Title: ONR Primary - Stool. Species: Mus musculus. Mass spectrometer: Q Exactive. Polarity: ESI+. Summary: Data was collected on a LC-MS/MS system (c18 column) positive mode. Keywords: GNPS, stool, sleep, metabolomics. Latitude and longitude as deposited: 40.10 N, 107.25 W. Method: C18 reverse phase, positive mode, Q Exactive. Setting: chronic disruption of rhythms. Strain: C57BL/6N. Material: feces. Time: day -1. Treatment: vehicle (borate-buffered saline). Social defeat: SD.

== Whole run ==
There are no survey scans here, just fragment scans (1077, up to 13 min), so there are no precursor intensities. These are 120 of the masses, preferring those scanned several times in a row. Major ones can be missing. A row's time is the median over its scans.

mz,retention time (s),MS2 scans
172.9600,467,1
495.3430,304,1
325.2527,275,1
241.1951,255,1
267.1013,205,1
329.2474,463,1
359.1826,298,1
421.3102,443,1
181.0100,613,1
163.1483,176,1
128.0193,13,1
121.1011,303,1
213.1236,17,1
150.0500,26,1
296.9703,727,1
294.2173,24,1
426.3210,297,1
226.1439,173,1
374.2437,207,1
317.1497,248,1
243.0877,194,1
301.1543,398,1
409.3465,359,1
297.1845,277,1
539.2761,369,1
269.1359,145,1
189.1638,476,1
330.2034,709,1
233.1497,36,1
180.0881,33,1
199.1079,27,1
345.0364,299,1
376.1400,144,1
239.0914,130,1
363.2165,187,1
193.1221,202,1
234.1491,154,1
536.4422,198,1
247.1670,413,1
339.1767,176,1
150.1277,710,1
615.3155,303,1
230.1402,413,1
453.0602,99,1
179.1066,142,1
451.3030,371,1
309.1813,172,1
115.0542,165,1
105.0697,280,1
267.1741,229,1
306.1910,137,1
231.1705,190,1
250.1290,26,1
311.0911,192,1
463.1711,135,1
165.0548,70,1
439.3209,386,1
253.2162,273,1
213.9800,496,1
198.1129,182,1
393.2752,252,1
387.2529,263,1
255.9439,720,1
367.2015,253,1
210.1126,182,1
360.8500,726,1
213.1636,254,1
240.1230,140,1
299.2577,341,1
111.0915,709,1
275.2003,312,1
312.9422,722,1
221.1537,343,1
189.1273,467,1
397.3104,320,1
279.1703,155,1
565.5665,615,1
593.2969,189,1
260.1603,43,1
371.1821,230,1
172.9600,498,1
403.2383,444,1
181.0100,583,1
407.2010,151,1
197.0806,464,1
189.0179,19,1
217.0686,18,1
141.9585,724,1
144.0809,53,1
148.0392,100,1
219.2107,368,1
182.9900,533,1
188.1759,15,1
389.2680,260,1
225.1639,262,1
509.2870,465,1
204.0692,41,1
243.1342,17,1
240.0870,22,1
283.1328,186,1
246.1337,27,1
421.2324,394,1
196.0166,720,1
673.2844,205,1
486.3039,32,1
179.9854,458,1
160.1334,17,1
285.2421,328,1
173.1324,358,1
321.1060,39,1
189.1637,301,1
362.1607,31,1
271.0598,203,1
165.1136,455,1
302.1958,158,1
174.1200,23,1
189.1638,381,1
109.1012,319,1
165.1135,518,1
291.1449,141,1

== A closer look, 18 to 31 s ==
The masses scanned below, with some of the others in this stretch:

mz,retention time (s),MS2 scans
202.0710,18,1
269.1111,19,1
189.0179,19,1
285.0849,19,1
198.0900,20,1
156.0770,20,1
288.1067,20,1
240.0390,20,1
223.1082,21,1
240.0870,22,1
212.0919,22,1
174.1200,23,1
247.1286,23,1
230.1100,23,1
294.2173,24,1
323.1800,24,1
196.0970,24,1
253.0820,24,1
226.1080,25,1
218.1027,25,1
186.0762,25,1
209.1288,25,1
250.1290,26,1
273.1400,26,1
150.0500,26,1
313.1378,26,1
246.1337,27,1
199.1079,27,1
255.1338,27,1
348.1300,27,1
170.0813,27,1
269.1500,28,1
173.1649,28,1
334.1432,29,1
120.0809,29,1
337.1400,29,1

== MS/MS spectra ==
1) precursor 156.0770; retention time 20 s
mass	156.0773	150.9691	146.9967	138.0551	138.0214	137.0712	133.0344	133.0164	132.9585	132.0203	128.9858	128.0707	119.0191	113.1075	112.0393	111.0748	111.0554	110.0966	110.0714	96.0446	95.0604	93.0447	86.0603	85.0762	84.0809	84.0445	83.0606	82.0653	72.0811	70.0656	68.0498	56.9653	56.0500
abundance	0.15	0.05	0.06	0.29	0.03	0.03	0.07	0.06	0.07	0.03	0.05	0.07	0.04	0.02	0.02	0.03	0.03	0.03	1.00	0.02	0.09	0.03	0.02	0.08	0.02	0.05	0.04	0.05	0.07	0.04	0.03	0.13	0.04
[M+H]+ of C6H9N3O2: histidine, NC(Cc1c[nH]cn1)C(=O)O. Likely class: Carboxylic acids and derivatives.
Peak assignments: m/z 156.0773 precursor; m/z 110.0714 C5H8N3+ histidine immonium; m/z 95.0604 C5H7N2+; m/z 85.0762 C4H9N2+; m/z 84.0445 C4H6NO+; m/z 82.0653 C5H8N+; m/z 72.0811 C4H10N+; m/z 70.0656 C4H8N+; m/z 56.0500 C3H6N+
Structure candidates for C6H9N3O2 [M+H]+, most likely first: 0.91 histidine, NC(Cc1c[nH]cn1)C(=O)O; 0.09 not listed

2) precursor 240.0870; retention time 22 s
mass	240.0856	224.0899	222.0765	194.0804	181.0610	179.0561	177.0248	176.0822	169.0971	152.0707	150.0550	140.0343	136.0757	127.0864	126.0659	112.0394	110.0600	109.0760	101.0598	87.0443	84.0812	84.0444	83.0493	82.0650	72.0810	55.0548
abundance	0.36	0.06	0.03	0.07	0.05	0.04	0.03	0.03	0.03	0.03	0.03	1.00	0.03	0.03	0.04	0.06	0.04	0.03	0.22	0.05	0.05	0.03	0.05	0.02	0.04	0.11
Likely formula C11H13NO5 ([M+H]+, ion C11H14NO5+). Likely class: Pyridines and derivatives.
Peak assignments: m/z 240.0856 precursor; m/z 194.0804 C10H12NO3+; m/z 140.0343 C6H6NO3+; m/z 112.0394 C5H6NO2+; m/z 110.0600 C6H8NO+; m/z 101.0598 C5H9O2+; m/z 87.0443 C4H7O2+; m/z 84.0812 C5H10N+; m/z 83.0493 C5H7O+; m/z 72.0810 C4H10N+; m/z 55.0548 C4H7+

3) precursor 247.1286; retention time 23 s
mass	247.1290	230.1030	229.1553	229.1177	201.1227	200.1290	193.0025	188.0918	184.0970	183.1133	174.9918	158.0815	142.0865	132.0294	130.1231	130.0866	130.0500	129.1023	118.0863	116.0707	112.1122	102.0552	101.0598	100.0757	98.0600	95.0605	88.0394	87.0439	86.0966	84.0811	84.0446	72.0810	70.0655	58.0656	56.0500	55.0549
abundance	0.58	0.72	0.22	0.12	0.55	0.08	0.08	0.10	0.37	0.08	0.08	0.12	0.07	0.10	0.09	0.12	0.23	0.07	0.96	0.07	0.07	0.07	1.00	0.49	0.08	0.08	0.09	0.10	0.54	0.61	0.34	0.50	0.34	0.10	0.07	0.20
Likely formula C10H18N2O5 ([M+H]+, ion C10H19N2O5+). Likely class: Carboxylic acids and derivatives.
Peak assignments: m/z 247.1290 precursor; m/z 230.1030 C10H16NO5+; m/z 229.1177 C10H17N2O4+; m/z 201.1227 C9H17N2O3+; m/z 188.0918 C8H14NO4+; m/z 184.0970 C9H14NO3+; m/z 183.1133 C9H15N2O2+; m/z 158.0815 C7H12NO3+; m/z 142.0865 C7H12NO2+; m/z 132.0294 C4H6NO4+; m/z 130.1231 C7H16NO+; m/z 130.0866 C6H12NO2+; m/z 130.0500 C5H8NO3+; m/z 129.1023 C6H13N2O+; m/z 118.0863 C5H12NO2+; m/z 116.0707 C5H10NO2+; m/z 112.1122 C7H14N+; m/z 102.0552 C4H8NO2+; m/z 101.0598 C5H9O2+; m/z 100.0757 C5H10NO+; m/z 98.0600 C5H8NO+; m/z 95.0605 C5H7N2+; m/z 88.0394 C3H6NO2+; m/z 87.0439 C4H7O2+; m/z 86.0966 C5H12N+; m/z 84.0811 C5H10N+; m/z 84.0446 C4H6NO+; m/z 72.0810 C4H10N+; m/z 70.0655 C4H8N+; m/z 58.0656 C3H8N+; m/z 56.0500 C3H6N+; m/z 55.0549 C4H7+
Structure candidates for C10H18N2O5 [M+H]+, most likely first: 0.16 2-(5-aminopentanoylamino)pentanedioic acid, NCCCCC(=O)NC(CCC(=O)O)C(=O)O; 0.08 gamma-glutamylvaline, CC(C)C(NC(=O)CCC(N)C(=O)O)C(=O)O; 0.76 not listed

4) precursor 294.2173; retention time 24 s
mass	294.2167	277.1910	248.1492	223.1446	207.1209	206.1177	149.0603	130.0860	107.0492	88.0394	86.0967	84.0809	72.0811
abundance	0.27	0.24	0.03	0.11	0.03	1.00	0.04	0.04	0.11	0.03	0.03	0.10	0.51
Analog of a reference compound (NCCCCNCCCNC(=O)C=Cc1ccccc1); mass difference +18.0106, +H2O. Ion formula C16H28N3O2+. Most simply water added: a hydrated form, or a less dehydrated ion of the same compound, position undetermined. The formula is firmer than the structure.
Peak assignments: m/z 294.2167 precursor; m/z 277.1910 C16H25N2O2+; m/z 223.1446 C12H19N2O2+; m/z 206.1177 C12H16NO2+; m/z 149.0603 C9H9O2+; m/z 72.0811 C4H10N+

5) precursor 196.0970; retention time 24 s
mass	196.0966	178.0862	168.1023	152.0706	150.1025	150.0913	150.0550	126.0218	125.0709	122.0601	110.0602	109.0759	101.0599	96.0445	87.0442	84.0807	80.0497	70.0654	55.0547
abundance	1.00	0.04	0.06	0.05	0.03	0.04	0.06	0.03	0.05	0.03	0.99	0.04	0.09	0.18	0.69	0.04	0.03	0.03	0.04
The ion is C10H14NO3+.
Peak assignments: m/z 196.0966 precursor; m/z 178.0862 C10H12NO2+; m/z 168.1023 C9H14NO2+; m/z 152.0706 C8H10NO2+; m/z 150.0913 C9H12NO+; m/z 150.0550 C8H8NO2+; m/z 110.0602 C6H8NO+; m/z 101.0599 C5H9O2+; m/z 96.0445 C5H6NO+; m/z 87.0442 C4H7O2+; m/z 55.0547 C4H7+

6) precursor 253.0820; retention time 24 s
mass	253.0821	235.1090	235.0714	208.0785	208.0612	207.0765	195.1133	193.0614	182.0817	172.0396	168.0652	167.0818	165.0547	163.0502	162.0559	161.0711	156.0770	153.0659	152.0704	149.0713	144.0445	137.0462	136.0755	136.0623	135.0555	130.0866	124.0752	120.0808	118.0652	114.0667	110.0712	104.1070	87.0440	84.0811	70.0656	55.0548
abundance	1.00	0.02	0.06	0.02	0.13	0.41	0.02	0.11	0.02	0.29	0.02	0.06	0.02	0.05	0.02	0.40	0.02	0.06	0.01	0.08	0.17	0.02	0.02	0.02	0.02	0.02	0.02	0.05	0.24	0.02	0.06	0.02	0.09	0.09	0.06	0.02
Likely formula C11H12N2O5 ([M+H]+, ion C11H13N2O5+).
Peak assignments: m/z 253.0821 precursor; m/z 235.0714 C11H11N2O4+; m/z 208.0612 C10H10NO4+; m/z 207.0765 C10H11N2O3+; m/z 193.0614 C9H9N2O3+; m/z 182.0817 C9H12NO3+; m/z 172.0396 C10H6NO2+; m/z 168.0652 C8H10NO3+; m/z 167.0818 C8H11N2O2+; m/z 163.0502 C8H7N2O2+; m/z 161.0711 C9H9N2O+; m/z 153.0659 C7H9N2O2+; m/z 149.0713 C8H9N2O+; m/z 144.0445 C9H6NO+; m/z 136.0755 C8H10NO+; m/z 135.0555 C7H7N2O+; m/z 120.0808 C8H10N+; m/z 118.0652 C8H8N+; m/z 87.0440 C4H7O2+; m/z 84.0811 C5H10N+; m/z 70.0656 C4H8N+; m/z 55.0548 C4H7+
Structure candidates for C11H12N2O5 [M+H]+, most likely first: 0.10 2-[(2-aminobenzoyl)amino]butanedioic acid, Nc1ccccc1C(=O)NC(CC(=O)O)C(=O)O; 0.90 not listed

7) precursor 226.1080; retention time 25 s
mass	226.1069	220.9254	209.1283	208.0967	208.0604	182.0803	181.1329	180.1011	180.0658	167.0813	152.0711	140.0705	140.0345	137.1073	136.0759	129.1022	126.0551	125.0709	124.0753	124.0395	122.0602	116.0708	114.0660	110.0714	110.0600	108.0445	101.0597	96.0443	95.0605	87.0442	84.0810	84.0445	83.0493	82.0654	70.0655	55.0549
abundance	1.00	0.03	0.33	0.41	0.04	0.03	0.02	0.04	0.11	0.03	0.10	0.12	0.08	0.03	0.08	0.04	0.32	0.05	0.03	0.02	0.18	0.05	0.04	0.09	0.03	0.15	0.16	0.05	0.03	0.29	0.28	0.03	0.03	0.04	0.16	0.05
The ion is C11H16NO4+.
Peak assignments: m/z 226.1069 precursor; m/z 208.0967 C11H14NO3+; m/z 180.1011 C10H14NO2+; m/z 180.0658 C9H10NO3+; m/z 152.0711 C8H10NO2+; m/z 140.0705 C7H10NO2+; m/z 140.0345 C6H6NO3+; m/z 136.0759 C8H10NO+; m/z 126.0551 C6H8NO2+; m/z 124.0753 C7H10NO+; m/z 124.0395 C6H6NO2+; m/z 122.0602 C7H8NO+; m/z 116.0708 C5H10NO2+; m/z 110.0600 C6H8NO+; m/z 108.0445 C6H6NO+; m/z 101.0597 C5H9O2+; m/z 96.0443 C5H6NO+; m/z 87.0442 C4H7O2+; m/z 84.0810 C5H10N+; m/z 84.0445 C4H6NO+; m/z 83.0493 C5H7O+; m/z 82.0654 C5H8N+; m/z 70.0655 C4H8N+; m/z 55.0549 C4H7+

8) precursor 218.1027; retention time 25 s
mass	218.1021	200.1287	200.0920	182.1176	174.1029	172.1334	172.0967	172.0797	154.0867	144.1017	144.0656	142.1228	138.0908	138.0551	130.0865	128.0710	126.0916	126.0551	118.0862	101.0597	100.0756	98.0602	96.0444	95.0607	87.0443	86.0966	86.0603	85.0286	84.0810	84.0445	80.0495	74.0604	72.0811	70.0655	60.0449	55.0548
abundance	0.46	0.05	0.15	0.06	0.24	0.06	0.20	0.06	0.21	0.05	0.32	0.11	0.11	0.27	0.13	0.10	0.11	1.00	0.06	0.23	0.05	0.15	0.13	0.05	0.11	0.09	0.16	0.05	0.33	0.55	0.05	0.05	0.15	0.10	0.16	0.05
Likely formula C9H15NO5 ([M+H]+, ion C9H16NO5+).
Peak assignments: m/z 218.1021 precursor; m/z 200.0920 C9H14NO4+; m/z 172.0967 C8H14NO3+; m/z 154.0867 C8H12NO2+; m/z 144.1017 C7H14NO2+; m/z 144.0656 C6H10NO3+; m/z 138.0908 C8H12NO+; m/z 138.0551 C7H8NO2+; m/z 130.0865 C6H12NO2+; m/z 128.0710 C6H10NO2+; m/z 126.0916 C7H12NO+; m/z 126.0551 C6H8NO2+; m/z 118.0862 C5H12NO2+; m/z 101.0597 C5H9O2+; m/z 100.0756 C5H10NO+; m/z 98.0602 C5H8NO+; m/z 96.0444 C5H6NO+; m/z 87.0443 C4H7O2+; m/z 86.0966 C5H12N+; m/z 86.0603 C4H8NO+; m/z 85.0286 C4H5O2+; m/z 84.0810 C5H10N+; m/z 84.0445 C4H6NO+; m/z 80.0495 C5H6N+; m/z 74.0604 C3H8NO+; m/z 72.0811 C4H10N+; m/z 70.0655 C4H8N+; m/z 60.0449 C2H6NO+; m/z 55.0548 C4H7+
Structure candidates for C9H15NO5 [M+H]+, most likely first: 0.15 2-(propanoylamino)hexanedioic acid, CCC(=O)NC(CCCC(=O)O)C(=O)O (in silico); 0.12 2-(butanoylamino)pentanedioic acid, CCCC(=O)NC(CCC(=O)O)C(=O)O; 0.73 not listed

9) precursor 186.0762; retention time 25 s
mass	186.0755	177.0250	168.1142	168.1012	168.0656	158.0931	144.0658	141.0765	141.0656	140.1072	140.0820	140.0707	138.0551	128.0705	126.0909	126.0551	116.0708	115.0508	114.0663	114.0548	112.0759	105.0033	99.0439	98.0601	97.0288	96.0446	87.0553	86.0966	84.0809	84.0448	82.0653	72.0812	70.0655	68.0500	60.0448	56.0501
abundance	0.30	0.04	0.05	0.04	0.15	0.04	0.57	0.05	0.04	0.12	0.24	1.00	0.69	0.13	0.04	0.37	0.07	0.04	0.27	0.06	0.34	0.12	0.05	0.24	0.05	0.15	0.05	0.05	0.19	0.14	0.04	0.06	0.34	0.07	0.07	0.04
The ion is C8H12NO4+.
Peak assignments: m/z 186.0755 precursor; m/z 168.0656 C8H10NO3+; m/z 144.0658 C6H10NO3+; m/z 140.0707 C7H10NO2+; m/z 138.0551 C7H8NO2+; m/z 128.0705 C6H10NO2+; m/z 126.0551 C6H8NO2+; m/z 114.0548 C5H8NO2+; m/z 112.0759 C6H10NO+; m/z 99.0439 C5H7O2+; m/z 98.0601 C5H8NO+; m/z 97.0288 C5H5O2+; m/z 96.0446 C5H6NO+; m/z 86.0966 C5H12N+; m/z 84.0809 C5H10N+; m/z 84.0448 C4H6NO+; m/z 82.0653 C5H8N+; m/z 72.0812 C4H10N+; m/z 70.0655 C4H8N+; m/z 68.0500 C4H6N+; m/z 60.0448 C2H6NO+; m/z 56.0501 C3H6N+
Structure candidates, most likely first: 0.28 N-acetylglucosamine, CC(=O)NC1C(O)OC(CO)C(O)C1O as [M+H-2H2O]+; 0.07 CC(=O)NC1=CC(O)C(CO)OC1O as [M+H-H2O]+; 0.06 CC(=O)NC1C2OCC(O2)C(O)C1O as [M+H-H2O]+; 0.05 N-Acetyl-D-Mannosamine, CC(=O)NC(C=O)C(O)C(O)C(O)CO as [M+H-2H2O]+; 0.03 CC(=O)NC1C(O)OC2COC1C2O as [M+H-H2O]+; 0.51 not listed

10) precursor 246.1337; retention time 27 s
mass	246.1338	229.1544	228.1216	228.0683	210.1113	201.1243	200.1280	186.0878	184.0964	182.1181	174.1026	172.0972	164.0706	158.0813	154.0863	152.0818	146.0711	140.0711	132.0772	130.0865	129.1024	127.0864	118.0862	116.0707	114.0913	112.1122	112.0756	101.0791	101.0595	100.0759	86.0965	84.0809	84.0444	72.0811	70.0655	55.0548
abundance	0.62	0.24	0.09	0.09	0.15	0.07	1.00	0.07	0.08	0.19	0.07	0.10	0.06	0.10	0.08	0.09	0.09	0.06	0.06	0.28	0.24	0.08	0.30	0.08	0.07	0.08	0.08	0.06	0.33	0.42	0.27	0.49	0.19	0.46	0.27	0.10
Likely formula C11H19NO5 ([M+H]+, ion C11H20NO5+).
Peak assignments: m/z 246.1338 precursor; m/z 200.1280 C10H18NO3+; m/z 184.0964 C9H14NO3+; m/z 182.1181 C10H16NO2+; m/z 172.0972 C8H14NO3+; m/z 164.0706 C9H10NO2+; m/z 158.0813 C7H12NO3+; m/z 154.0863 C8H12NO2+; m/z 140.0711 C7H10NO2+; m/z 130.0865 C6H12NO2+; m/z 118.0862 C5H12NO2+; m/z 116.0707 C5H10NO2+; m/z 114.0913 C6H12NO+; m/z 112.1122 C7H14N+; m/z 112.0756 C6H10NO+; m/z 101.0595 C5H9O2+; m/z 100.0759 C5H10NO+; m/z 86.0965 C5H12N+; m/z 84.0809 C5H10N+; m/z 84.0444 C4H6NO+; m/z 72.0811 C4H10N+; m/z 70.0655 C4H8N+; m/z 55.0548 C4H7+

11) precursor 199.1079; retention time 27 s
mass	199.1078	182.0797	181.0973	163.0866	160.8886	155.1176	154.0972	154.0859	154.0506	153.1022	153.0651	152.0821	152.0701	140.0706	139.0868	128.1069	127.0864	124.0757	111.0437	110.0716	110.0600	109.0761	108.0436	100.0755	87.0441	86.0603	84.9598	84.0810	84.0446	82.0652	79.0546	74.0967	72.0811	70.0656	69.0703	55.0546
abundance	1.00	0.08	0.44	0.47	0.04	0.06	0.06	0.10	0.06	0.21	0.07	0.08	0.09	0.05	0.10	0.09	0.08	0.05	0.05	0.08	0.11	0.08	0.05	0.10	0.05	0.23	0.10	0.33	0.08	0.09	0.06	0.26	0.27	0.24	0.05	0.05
The ion is C9H15N2O3+.
Peak assignments: m/z 199.1078 precursor; m/z 181.0973 C9H13N2O2+; m/z 163.0866 C9H11N2O+; m/z 155.1176 C8H15N2O+; m/z 154.0859 C8H12NO2+; m/z 154.0506 C7H8NO3+; m/z 153.1022 C8H13N2O+; m/z 153.0651 C7H9N2O2+; m/z 152.0701 C8H10NO2+; m/z 140.0706 C7H10NO2+; m/z 139.0868 C7H11N2O+; m/z 128.1069 C7H14NO+; m/z 127.0864 C6H11N2O+; m/z 124.0757 C7H10NO+; m/z 111.0437 C6H7O2+; m/z 110.0600 C6H8NO+; m/z 109.0761 C6H9N2+; m/z 108.0436 C6H6NO+; m/z 100.0755 C5H10NO+; m/z 87.0441 C4H7O2+; m/z 86.0603 C4H8NO+; m/z 84.0810 C5H10N+; m/z 84.0446 C4H6NO+; m/z 82.0652 C5H8N+; m/z 79.0546 C6H7+; m/z 74.0967 C4H12N+; m/z 72.0811 C4H10N+; m/z 70.0656 C4H8N+; m/z 69.0703 C5H9+; m/z 55.0546 C4H7+

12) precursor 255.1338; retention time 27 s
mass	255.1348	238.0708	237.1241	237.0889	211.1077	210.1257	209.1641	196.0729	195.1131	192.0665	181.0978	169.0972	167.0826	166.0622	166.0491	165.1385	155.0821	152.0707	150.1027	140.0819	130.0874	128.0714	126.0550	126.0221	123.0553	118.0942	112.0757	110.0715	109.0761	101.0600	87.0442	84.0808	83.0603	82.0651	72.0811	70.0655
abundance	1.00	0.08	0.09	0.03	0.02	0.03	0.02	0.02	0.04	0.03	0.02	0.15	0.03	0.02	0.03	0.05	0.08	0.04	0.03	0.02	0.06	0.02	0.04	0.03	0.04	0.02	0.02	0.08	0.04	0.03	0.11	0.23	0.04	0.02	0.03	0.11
Best ion formula, uncertain: C12H19N2O4+. Likely class: Carboxylic acids and derivatives.
Peak assignments: m/z 255.1348 precursor; m/z 237.1241 C12H17N2O3+; m/z 211.1077 C10H15N2O3+; m/z 196.0729 C10H12O4+•; m/z 195.1131 C10H15N2O2+; m/z 192.0665 C10H10NO3+; m/z 181.0978 C9H13N2O2+; m/z 169.0972 C8H13N2O2+; m/z 167.0826 C8H11N2O2+; m/z 166.0491 C8H8NO3+; m/z 165.1385 C10H17N2+; m/z 155.0821 C7H11N2O2+; m/z 152.0707 C8H10NO2+; m/z 128.0714 C6H10NO2+; m/z 126.0550 C6H8NO2+; m/z 123.0553 C6H7N2O+; m/z 109.0761 C6H9N2+; m/z 101.0600 C5H9O2+; m/z 87.0442 C4H7O2+; m/z 84.0808 C5H10N+; m/z 83.0603 C4H7N2+; m/z 82.0651 C5H8N+; m/z 72.0811 C4H10N+; m/z 70.0655 C4H8N+

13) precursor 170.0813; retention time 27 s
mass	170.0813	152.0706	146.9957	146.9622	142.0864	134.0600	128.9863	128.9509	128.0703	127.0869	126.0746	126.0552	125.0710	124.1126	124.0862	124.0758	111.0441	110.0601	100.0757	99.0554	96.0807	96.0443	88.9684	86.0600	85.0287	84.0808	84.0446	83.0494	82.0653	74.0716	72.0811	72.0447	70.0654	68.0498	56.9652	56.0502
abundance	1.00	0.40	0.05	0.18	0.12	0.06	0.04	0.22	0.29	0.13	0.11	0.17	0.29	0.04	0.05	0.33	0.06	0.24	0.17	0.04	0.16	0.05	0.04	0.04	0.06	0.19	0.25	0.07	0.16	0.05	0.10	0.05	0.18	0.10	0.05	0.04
The ion is C8H12NO3+.
Peak assignments: m/z 170.0813 precursor; m/z 152.0706 C8H10NO2+; m/z 142.0864 C7H12NO2+; m/z 134.0600 C8H8NO+; m/z 128.0703 C6H10NO2+; m/z 126.0552 C6H8NO2+; m/z 124.0758 C7H10NO+; m/z 111.0441 C6H7O2+; m/z 110.0601 C6H8NO+; m/z 100.0757 C5H10NO+; m/z 96.0807 C6H10N+; m/z 96.0443 C5H6NO+; m/z 86.0600 C4H8NO+; m/z 85.0287 C4H5O2+; m/z 84.0808 C5H10N+; m/z 84.0446 C4H6NO+; m/z 83.0494 C5H7O+; m/z 82.0653 C5H8N+; m/z 72.0811 C4H10N+; m/z 72.0447 C3H6NO+; m/z 70.0654 C4H8N+; m/z 68.0498 C4H6N+; m/z 56.0502 C3H6N+

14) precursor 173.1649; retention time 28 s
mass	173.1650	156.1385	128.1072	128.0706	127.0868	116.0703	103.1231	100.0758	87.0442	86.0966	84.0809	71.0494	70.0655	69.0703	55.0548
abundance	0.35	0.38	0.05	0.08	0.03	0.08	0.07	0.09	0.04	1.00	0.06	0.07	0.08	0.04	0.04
Likely formula C9H20N2O ([M+H]+, ion C9H21N2O+). Likely class: Carboximidic acids and derivatives.
Peak assignments: m/z 173.1650 precursor; m/z 156.1385 C9H18NO+; m/z 128.1072 C7H14NO+; m/z 103.1231 C5H15N2+; m/z 100.0758 C5H10NO+; m/z 86.0966 C5H12N+; m/z 84.0809 C5H10N+; m/z 71.0494 C4H7O+; m/z 70.0655 C4H8N+
Structure candidates for C9H20N2O [M+H]+, most likely first: 0.11 N-(5-aminopentyl)butanamide, CCCC(=O)NCCCCCN (in silico); 0.05 N-(5-aminopentyl)-2-methylpropanamide, CC(C)C(=O)NCCCCCN; 0.84 not listed

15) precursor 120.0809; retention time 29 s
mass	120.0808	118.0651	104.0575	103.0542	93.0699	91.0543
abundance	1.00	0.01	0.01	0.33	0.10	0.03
The ion is C8H10N+.
Peak assignments: m/z 120.0808 precursor; m/z 103.0542 C8H7+; m/z 93.0699 C7H9+; m/z 91.0543 C7H7+

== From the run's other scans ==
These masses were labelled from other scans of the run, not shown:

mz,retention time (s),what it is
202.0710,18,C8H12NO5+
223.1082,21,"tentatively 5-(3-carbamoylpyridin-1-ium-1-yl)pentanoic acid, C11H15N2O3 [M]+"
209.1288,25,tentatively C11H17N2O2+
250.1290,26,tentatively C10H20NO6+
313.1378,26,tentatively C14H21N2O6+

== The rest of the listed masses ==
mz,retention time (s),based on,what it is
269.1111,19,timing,probably [M+Na]+ of the molecule that gives 247.1286 (C10H18N2O5)
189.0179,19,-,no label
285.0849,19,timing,probably [M+K]+ of the molecule that gives 247.1286 (C10H18N2O5)
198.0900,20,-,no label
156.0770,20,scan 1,"histidine, C6H9N3O2 [M+H]+"
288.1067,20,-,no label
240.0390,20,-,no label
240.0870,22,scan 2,probably C11H13NO5 [M+H]+
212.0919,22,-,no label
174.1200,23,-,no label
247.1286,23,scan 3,probably C10H18N2O5 [M+H]+
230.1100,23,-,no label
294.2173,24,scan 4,C16H28N3O2+
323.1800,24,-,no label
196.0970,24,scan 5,C10H14NO3+
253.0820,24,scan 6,probably C11H12N2O5 [M+H]+
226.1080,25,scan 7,C11H16NO4+
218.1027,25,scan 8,probably C9H15NO5 [M+H]+
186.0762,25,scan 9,C8H12NO4+
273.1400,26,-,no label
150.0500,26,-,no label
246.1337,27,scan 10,probably C11H19NO5 [M+H]+
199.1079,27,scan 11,C9H15N2O3+
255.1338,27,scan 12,tentatively C12H19N2O4+
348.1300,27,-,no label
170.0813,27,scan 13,C8H12NO3+
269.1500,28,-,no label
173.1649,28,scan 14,probably C9H20N2O [M+H]+
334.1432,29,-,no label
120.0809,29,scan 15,C8H10N+
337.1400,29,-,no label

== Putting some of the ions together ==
- At 23 s, 3 masses probably come from one molecule, C10H18N2O5: 247.1286 [M+H]+, 269.1111 [M+Na]+ and 285.0849 [M+K]+.